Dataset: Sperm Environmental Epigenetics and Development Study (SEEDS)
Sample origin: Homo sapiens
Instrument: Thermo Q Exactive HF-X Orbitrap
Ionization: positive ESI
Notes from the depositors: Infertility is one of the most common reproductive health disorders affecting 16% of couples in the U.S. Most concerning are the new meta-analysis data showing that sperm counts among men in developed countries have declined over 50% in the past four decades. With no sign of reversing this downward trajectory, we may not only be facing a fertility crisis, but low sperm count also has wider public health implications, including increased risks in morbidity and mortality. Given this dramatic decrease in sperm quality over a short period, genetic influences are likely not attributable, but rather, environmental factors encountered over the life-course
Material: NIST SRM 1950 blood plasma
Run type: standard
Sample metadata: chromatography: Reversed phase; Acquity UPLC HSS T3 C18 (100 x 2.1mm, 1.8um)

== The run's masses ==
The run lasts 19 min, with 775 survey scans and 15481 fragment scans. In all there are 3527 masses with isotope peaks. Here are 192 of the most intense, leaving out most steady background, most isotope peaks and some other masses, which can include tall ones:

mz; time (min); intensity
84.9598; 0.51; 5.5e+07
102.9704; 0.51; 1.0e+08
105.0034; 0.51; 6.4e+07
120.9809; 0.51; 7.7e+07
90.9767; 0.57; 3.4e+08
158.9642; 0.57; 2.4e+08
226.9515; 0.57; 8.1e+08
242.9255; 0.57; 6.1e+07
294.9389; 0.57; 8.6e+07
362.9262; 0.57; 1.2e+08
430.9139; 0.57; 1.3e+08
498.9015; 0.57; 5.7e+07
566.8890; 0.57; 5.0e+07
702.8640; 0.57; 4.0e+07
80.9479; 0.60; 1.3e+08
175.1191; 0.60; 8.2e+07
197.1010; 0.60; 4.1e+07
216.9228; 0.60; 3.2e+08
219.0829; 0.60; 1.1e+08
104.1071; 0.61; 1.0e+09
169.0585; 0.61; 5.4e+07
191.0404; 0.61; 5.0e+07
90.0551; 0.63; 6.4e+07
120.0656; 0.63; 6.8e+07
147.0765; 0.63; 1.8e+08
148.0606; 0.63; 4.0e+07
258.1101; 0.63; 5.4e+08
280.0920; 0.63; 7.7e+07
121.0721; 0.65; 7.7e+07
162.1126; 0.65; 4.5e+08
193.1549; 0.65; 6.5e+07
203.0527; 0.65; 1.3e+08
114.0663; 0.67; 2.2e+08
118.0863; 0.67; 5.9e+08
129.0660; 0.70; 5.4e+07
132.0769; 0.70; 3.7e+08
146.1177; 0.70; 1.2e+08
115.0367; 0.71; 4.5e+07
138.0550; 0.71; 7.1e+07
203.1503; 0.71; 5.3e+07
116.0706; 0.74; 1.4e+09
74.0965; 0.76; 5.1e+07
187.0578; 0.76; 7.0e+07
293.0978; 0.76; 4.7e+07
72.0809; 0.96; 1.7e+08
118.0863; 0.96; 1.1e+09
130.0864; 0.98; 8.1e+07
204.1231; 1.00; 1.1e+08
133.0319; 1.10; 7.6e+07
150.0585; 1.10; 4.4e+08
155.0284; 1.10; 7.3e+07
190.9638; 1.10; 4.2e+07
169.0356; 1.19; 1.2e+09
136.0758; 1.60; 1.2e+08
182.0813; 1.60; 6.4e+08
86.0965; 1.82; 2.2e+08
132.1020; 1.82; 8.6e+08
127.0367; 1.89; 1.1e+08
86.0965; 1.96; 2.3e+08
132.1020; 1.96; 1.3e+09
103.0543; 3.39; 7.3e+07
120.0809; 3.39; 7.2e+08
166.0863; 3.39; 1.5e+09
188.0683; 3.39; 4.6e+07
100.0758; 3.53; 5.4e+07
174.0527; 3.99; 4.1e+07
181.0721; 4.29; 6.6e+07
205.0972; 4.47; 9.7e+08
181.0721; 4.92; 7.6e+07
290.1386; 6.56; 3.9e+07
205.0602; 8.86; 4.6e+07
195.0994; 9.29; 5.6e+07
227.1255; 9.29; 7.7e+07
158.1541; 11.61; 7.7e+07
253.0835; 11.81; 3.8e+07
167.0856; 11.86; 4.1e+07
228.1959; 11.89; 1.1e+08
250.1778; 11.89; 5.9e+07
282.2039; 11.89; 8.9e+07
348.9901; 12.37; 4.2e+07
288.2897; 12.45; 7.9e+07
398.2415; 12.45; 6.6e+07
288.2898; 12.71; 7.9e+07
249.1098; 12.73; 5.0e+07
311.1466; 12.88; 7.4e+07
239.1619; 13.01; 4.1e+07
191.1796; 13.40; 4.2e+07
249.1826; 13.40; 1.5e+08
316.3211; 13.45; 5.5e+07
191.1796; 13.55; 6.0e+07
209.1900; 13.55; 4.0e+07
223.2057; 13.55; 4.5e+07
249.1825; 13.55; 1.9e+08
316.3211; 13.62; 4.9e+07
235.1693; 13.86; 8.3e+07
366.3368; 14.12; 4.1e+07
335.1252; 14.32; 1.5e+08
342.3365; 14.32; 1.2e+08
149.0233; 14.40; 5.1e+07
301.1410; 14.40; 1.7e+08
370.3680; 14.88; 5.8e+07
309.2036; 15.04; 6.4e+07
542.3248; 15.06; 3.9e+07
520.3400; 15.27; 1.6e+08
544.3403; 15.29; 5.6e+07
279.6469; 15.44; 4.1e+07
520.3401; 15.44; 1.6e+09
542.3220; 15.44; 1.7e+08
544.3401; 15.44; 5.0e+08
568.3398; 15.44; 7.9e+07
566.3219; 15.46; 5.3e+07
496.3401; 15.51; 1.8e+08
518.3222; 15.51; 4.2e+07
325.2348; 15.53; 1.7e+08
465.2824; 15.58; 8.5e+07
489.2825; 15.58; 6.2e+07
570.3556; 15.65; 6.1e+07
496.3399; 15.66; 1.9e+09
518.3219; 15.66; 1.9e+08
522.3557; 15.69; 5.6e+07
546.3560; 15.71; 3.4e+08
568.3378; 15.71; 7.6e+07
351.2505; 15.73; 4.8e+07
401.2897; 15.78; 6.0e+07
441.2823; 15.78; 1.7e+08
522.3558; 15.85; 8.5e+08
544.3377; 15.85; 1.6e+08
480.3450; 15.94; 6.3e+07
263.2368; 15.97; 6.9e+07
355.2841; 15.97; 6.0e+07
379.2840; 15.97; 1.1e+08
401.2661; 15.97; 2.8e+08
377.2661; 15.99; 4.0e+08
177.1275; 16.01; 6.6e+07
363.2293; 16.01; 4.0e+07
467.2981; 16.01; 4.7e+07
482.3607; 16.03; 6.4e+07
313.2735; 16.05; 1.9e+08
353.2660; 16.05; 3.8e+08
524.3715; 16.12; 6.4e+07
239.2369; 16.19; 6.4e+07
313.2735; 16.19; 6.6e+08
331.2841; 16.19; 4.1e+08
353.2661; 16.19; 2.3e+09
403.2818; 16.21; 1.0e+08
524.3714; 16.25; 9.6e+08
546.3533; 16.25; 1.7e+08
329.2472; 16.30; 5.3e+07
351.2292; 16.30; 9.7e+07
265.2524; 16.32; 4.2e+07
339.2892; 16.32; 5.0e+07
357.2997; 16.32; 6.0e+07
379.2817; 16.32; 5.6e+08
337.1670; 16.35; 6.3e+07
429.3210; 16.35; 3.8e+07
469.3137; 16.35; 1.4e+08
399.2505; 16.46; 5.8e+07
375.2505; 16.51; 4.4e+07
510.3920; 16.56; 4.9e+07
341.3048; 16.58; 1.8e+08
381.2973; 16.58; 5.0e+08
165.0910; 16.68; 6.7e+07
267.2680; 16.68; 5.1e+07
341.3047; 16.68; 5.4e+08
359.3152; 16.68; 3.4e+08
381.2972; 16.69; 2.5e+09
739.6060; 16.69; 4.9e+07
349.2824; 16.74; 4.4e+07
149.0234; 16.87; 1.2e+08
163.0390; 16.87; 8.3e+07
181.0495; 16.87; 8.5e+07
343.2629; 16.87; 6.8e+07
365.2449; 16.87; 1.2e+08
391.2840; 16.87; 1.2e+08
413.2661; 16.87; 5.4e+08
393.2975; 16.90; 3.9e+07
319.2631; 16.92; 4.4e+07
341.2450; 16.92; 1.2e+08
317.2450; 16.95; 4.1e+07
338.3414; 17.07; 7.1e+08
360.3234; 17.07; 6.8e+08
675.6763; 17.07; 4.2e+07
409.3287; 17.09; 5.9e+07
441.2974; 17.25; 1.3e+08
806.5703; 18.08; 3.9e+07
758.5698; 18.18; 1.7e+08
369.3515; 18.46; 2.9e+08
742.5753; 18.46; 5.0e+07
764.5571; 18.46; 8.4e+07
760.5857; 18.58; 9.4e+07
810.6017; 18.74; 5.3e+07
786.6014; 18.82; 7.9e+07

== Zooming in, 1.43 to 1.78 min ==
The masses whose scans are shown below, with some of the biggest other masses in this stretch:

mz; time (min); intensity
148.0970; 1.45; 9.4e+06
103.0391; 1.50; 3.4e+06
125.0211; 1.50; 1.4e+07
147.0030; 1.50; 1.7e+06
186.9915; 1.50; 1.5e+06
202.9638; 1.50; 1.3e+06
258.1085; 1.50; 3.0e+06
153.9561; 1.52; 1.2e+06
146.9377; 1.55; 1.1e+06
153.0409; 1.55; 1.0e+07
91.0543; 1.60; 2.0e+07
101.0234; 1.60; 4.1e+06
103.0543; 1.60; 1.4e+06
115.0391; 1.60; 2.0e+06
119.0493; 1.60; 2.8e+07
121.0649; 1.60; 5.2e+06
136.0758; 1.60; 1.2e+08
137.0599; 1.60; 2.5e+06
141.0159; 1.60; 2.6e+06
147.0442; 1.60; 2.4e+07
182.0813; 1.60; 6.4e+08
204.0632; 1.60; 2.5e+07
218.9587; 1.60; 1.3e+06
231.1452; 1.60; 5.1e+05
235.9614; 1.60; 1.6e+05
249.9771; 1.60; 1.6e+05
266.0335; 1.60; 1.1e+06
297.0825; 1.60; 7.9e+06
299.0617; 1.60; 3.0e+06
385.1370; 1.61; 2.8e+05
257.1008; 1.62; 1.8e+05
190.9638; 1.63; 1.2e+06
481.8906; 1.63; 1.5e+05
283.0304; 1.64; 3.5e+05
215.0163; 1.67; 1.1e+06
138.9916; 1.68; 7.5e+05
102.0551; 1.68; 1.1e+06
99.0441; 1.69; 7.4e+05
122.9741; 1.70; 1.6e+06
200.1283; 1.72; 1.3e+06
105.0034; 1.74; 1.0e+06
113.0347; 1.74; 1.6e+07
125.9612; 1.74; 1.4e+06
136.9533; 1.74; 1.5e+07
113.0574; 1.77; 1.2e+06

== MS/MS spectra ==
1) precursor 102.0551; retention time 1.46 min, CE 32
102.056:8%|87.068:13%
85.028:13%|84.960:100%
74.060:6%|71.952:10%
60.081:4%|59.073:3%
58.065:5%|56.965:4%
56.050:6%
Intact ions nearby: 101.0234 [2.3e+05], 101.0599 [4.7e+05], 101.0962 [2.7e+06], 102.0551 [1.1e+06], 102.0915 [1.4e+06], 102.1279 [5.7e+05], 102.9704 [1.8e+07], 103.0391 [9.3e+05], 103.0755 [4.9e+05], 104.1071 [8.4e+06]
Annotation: Composition C4H8NO2+; not identified further. Much of the strong signal is not assigned to this ion. The spectrum may be mixed.

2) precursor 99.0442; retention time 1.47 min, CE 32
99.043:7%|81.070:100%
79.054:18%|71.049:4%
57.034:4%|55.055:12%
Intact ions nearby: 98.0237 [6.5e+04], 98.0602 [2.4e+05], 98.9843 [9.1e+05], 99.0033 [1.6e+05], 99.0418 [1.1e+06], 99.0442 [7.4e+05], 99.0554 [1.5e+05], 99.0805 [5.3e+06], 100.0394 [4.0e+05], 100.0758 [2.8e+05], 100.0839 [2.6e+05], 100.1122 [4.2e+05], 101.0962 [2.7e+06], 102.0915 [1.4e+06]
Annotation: C5H7O2+; most likely C5H6O2 as [M+H]+. No structure assigned. Much of the strong signal is not assigned to this ion. The spectrum may be mixed.

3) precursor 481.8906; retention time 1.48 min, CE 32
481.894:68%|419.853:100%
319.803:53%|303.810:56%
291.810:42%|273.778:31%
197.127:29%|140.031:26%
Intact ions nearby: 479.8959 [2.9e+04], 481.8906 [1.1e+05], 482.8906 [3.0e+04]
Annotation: Reads as inorganic or metal-containing ion.

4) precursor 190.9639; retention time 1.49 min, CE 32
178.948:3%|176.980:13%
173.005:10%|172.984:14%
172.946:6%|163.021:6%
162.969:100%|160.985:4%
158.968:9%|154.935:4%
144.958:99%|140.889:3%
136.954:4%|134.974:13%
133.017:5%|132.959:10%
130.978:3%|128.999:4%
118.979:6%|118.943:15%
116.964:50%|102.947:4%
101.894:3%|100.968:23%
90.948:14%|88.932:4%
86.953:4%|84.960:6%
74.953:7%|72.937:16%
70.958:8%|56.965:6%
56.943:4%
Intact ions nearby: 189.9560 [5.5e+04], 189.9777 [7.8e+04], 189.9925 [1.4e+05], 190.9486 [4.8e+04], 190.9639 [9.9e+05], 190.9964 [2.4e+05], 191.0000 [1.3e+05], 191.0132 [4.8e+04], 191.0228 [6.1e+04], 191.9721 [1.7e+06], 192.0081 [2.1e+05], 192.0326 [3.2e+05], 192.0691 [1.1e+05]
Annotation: Reads as inorganic or metal-containing ion.

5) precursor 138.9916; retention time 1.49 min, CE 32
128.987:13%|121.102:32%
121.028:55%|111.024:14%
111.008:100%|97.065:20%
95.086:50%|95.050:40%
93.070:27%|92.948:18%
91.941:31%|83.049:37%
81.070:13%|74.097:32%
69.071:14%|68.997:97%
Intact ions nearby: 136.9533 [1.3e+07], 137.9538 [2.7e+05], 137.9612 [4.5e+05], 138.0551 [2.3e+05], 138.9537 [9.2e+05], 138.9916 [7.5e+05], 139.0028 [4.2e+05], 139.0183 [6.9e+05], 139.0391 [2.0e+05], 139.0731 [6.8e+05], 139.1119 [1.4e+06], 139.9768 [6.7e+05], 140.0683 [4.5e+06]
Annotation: Formula: undetermined. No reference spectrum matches. The spectrum may be mixed.

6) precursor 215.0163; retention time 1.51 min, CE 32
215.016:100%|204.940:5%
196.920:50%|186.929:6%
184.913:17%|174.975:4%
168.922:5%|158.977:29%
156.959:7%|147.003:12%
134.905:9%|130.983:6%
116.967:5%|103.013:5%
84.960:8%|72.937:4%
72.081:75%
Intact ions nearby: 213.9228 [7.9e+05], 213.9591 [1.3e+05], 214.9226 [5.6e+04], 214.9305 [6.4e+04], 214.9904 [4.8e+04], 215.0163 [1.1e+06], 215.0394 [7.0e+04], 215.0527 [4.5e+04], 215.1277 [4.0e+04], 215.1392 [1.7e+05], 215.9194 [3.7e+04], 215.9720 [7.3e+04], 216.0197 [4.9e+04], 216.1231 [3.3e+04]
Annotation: Reads as inorganic or metal-containing ion.

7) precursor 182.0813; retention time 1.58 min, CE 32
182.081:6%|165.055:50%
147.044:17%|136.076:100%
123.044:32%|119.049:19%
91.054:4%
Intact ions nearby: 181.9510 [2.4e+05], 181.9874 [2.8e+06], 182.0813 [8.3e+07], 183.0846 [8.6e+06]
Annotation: Tyrosine, C9H11NO3, [M+H]+, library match (level 2). SMILES NC(Cc1ccc(O)cc1)C(=O)O. Compound class: Carboxylic acids and derivatives.
Assigned peaks: 91.054: C7H7+ (C2H5NO3 lost) | 119.049: C8H7O+ (CH5NO2 lost) | 123.044: C7H7O2+ (C2H5NO lost) | 136.076: C8H10NO+ (CH2O2 lost) | 147.044: C9H7O2+ (H2O + NH3 lost) | 165.055: C9H9O3+ (NH3 lost) | 182.081: C9H12NO3+ precursor

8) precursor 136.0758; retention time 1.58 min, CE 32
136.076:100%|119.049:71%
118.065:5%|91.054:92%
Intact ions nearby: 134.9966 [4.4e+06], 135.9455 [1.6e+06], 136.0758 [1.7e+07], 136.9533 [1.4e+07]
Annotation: Elutes with scan 7, whose fragments include this mass, so it may be a piece formed before the scan. Going by this scan only: Composition C8H10NO+; not identified further. May be an in-source fragment.
Assigned peaks: 91.054: C7H7+ (CH3NO lost) | 118.065: C8H8N+ (H2O lost) | 119.049: C8H7O+ (NH3 lost) | 136.076: C8H10NO+ precursor

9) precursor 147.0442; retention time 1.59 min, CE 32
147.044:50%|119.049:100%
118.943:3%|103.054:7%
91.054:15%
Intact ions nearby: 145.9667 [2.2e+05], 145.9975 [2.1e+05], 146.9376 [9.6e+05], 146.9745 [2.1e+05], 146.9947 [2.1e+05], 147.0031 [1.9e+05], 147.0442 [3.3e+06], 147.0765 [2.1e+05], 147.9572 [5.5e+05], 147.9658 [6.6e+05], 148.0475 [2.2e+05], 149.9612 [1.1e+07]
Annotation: Appears at about the same time as scan 7, whose fragments include this mass, so it may be a piece broken off in the ion source. From this scan alone: Composition C9H7O2+; not identified further. May be an in-source fragment.
Assigned peaks: 91.054: C7H7+ (C2O2 lost) | 103.054: C8H7+ (CO2 lost) | 119.049: C8H7O+ (CO lost) | 147.044: C9H7O2+ precursor

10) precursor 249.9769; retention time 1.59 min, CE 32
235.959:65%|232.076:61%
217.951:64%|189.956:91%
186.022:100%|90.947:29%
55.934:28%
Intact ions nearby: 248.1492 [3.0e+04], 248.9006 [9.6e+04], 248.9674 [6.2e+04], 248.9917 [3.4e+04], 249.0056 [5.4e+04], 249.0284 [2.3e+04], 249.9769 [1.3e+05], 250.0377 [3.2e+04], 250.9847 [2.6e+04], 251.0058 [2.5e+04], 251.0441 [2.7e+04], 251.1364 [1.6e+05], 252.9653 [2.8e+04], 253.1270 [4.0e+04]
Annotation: Reads as inorganic or metal-containing ion.

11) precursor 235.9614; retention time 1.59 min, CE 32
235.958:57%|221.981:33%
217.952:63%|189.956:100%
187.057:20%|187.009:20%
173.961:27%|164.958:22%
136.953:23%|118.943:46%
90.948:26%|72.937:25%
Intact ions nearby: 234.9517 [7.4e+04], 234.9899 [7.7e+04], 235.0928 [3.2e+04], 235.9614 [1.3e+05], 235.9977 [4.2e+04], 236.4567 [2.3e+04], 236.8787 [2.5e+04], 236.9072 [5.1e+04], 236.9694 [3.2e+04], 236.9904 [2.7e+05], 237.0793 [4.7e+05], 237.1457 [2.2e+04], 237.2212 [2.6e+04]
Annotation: Reads as inorganic or metal-containing ion.

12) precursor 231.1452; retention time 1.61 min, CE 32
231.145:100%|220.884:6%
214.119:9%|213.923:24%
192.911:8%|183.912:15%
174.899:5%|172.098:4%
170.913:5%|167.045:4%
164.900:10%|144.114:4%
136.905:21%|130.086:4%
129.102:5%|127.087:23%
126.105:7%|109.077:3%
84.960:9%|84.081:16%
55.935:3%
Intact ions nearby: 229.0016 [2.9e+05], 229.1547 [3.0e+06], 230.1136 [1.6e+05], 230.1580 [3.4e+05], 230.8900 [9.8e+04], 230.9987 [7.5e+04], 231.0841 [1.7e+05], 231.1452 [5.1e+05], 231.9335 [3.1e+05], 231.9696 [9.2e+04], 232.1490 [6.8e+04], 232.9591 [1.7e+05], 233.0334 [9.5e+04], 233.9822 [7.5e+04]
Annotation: Ion formula probably C9H19N4O3+. This spectrum alone may not be enough to confirm it.

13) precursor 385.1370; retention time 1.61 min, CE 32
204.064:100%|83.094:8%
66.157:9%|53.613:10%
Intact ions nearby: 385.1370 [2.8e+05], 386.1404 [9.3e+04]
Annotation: Composition C18H22N2NaO6+; not identified further. This ion alone may not settle the call.
Assigned peaks: 204.064: C9H11NNaO3+

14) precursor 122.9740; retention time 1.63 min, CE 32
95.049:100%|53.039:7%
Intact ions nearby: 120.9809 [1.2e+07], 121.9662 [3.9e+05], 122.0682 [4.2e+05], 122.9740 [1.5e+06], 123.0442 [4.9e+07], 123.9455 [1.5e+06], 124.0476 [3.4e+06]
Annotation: Formula: undetermined. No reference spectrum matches. The spectrum may be mixed.

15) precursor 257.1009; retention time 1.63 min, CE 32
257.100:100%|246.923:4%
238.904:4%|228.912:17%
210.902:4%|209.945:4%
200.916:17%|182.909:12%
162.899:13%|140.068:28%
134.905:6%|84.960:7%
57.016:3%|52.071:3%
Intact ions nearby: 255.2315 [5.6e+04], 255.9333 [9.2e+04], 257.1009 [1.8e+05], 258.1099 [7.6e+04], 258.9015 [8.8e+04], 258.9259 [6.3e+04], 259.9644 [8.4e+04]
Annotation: Composition C11H14N4NaO2+; not identified further. This ion alone may not settle the call.

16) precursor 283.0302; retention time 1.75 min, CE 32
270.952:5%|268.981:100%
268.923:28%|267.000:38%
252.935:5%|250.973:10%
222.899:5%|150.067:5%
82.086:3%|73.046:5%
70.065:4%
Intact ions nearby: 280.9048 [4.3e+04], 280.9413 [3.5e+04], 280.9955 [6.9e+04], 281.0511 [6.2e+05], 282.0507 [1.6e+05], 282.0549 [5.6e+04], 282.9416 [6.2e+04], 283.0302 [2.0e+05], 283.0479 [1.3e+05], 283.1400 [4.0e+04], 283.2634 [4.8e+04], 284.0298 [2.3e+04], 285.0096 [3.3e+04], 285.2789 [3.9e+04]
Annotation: Reads as inorganic or metal-containing ion. The spectrum may be mixed.

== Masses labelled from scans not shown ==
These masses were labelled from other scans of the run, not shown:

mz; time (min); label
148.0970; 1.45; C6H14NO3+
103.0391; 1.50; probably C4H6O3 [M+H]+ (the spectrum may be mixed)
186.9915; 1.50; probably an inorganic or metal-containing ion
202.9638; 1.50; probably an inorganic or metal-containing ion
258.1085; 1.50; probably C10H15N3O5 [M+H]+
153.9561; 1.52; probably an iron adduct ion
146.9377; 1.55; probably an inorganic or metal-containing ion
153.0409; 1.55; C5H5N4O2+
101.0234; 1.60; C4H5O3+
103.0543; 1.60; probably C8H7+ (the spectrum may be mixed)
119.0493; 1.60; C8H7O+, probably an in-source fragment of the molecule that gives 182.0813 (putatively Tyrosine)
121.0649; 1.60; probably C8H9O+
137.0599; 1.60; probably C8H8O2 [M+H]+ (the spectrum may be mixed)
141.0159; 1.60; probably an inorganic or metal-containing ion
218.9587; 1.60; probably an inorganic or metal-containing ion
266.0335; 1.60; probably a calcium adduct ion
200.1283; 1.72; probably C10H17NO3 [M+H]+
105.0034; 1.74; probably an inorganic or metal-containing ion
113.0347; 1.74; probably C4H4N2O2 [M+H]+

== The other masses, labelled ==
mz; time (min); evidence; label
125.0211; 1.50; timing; probably [M+Na]+ of the molecule that gives 103.0391 (C4H6O3)
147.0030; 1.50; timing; probably [M+2Na-H]+ of the molecule that gives 103.0391 (C4H6O3)
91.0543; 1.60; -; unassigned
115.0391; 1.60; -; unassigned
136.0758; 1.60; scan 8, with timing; C8H10NO+, probably an in-source fragment of the molecule that gives 182.0813 (putatively Tyrosine)
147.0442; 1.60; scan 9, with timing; C9H7O2+, probably an in-source fragment of the molecule that gives 182.0813 (putatively Tyrosine)
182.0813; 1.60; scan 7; putatively Tyrosine, C9H11NO3 [M+H]+
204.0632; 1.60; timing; probably [M+Na]+ of the molecule that gives 182.0813 (putatively Tyrosine)
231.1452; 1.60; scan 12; tentatively C9H19N4O3+
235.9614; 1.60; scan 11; probably an inorganic or metal-containing ion
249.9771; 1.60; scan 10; probably an inorganic or metal-containing ion
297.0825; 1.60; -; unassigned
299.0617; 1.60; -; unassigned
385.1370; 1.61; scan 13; probably C18H22N2NaO6+
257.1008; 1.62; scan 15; probably C11H14N4NaO2+
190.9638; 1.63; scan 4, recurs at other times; probably an inorganic or metal-containing ion (perhaps background, or a peak's tail)
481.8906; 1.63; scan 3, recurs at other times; probably an inorganic or metal-containing ion (perhaps background, or a peak's tail)
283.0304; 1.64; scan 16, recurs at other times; probably an inorganic or metal-containing ion (perhaps background, or a peak's tail)
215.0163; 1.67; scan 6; probably an inorganic or metal-containing ion
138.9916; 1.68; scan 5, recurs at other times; unassigned (perhaps background, or a peak's tail)
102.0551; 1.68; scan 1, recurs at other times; probably C4H8NO2+ (the spectrum may be mixed) (perhaps background, or a peak's tail)
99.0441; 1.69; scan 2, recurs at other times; probably C5H6O2 [M+H]+ (the spectrum may be mixed) (perhaps background, or a peak's tail)
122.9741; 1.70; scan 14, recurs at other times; unassigned (perhaps background, or a peak's tail)
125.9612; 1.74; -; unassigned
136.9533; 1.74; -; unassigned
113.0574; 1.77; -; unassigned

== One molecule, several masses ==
- At 1.50 min, 3 masses probably come from one molecule, C4H6O3: 103.0391 [M+H]+, 125.0211 [M+Na]+ and 147.0030 [M+2Na-H]+.
- At 1.60 min, 5 masses probably come from one molecule, putatively Tyrosine (C9H11NO3): 182.0813 [M+H]+, 204.0632 [M+Na]+, 119.0493 fragment, 136.0758 fragment and 147.0442 fragment.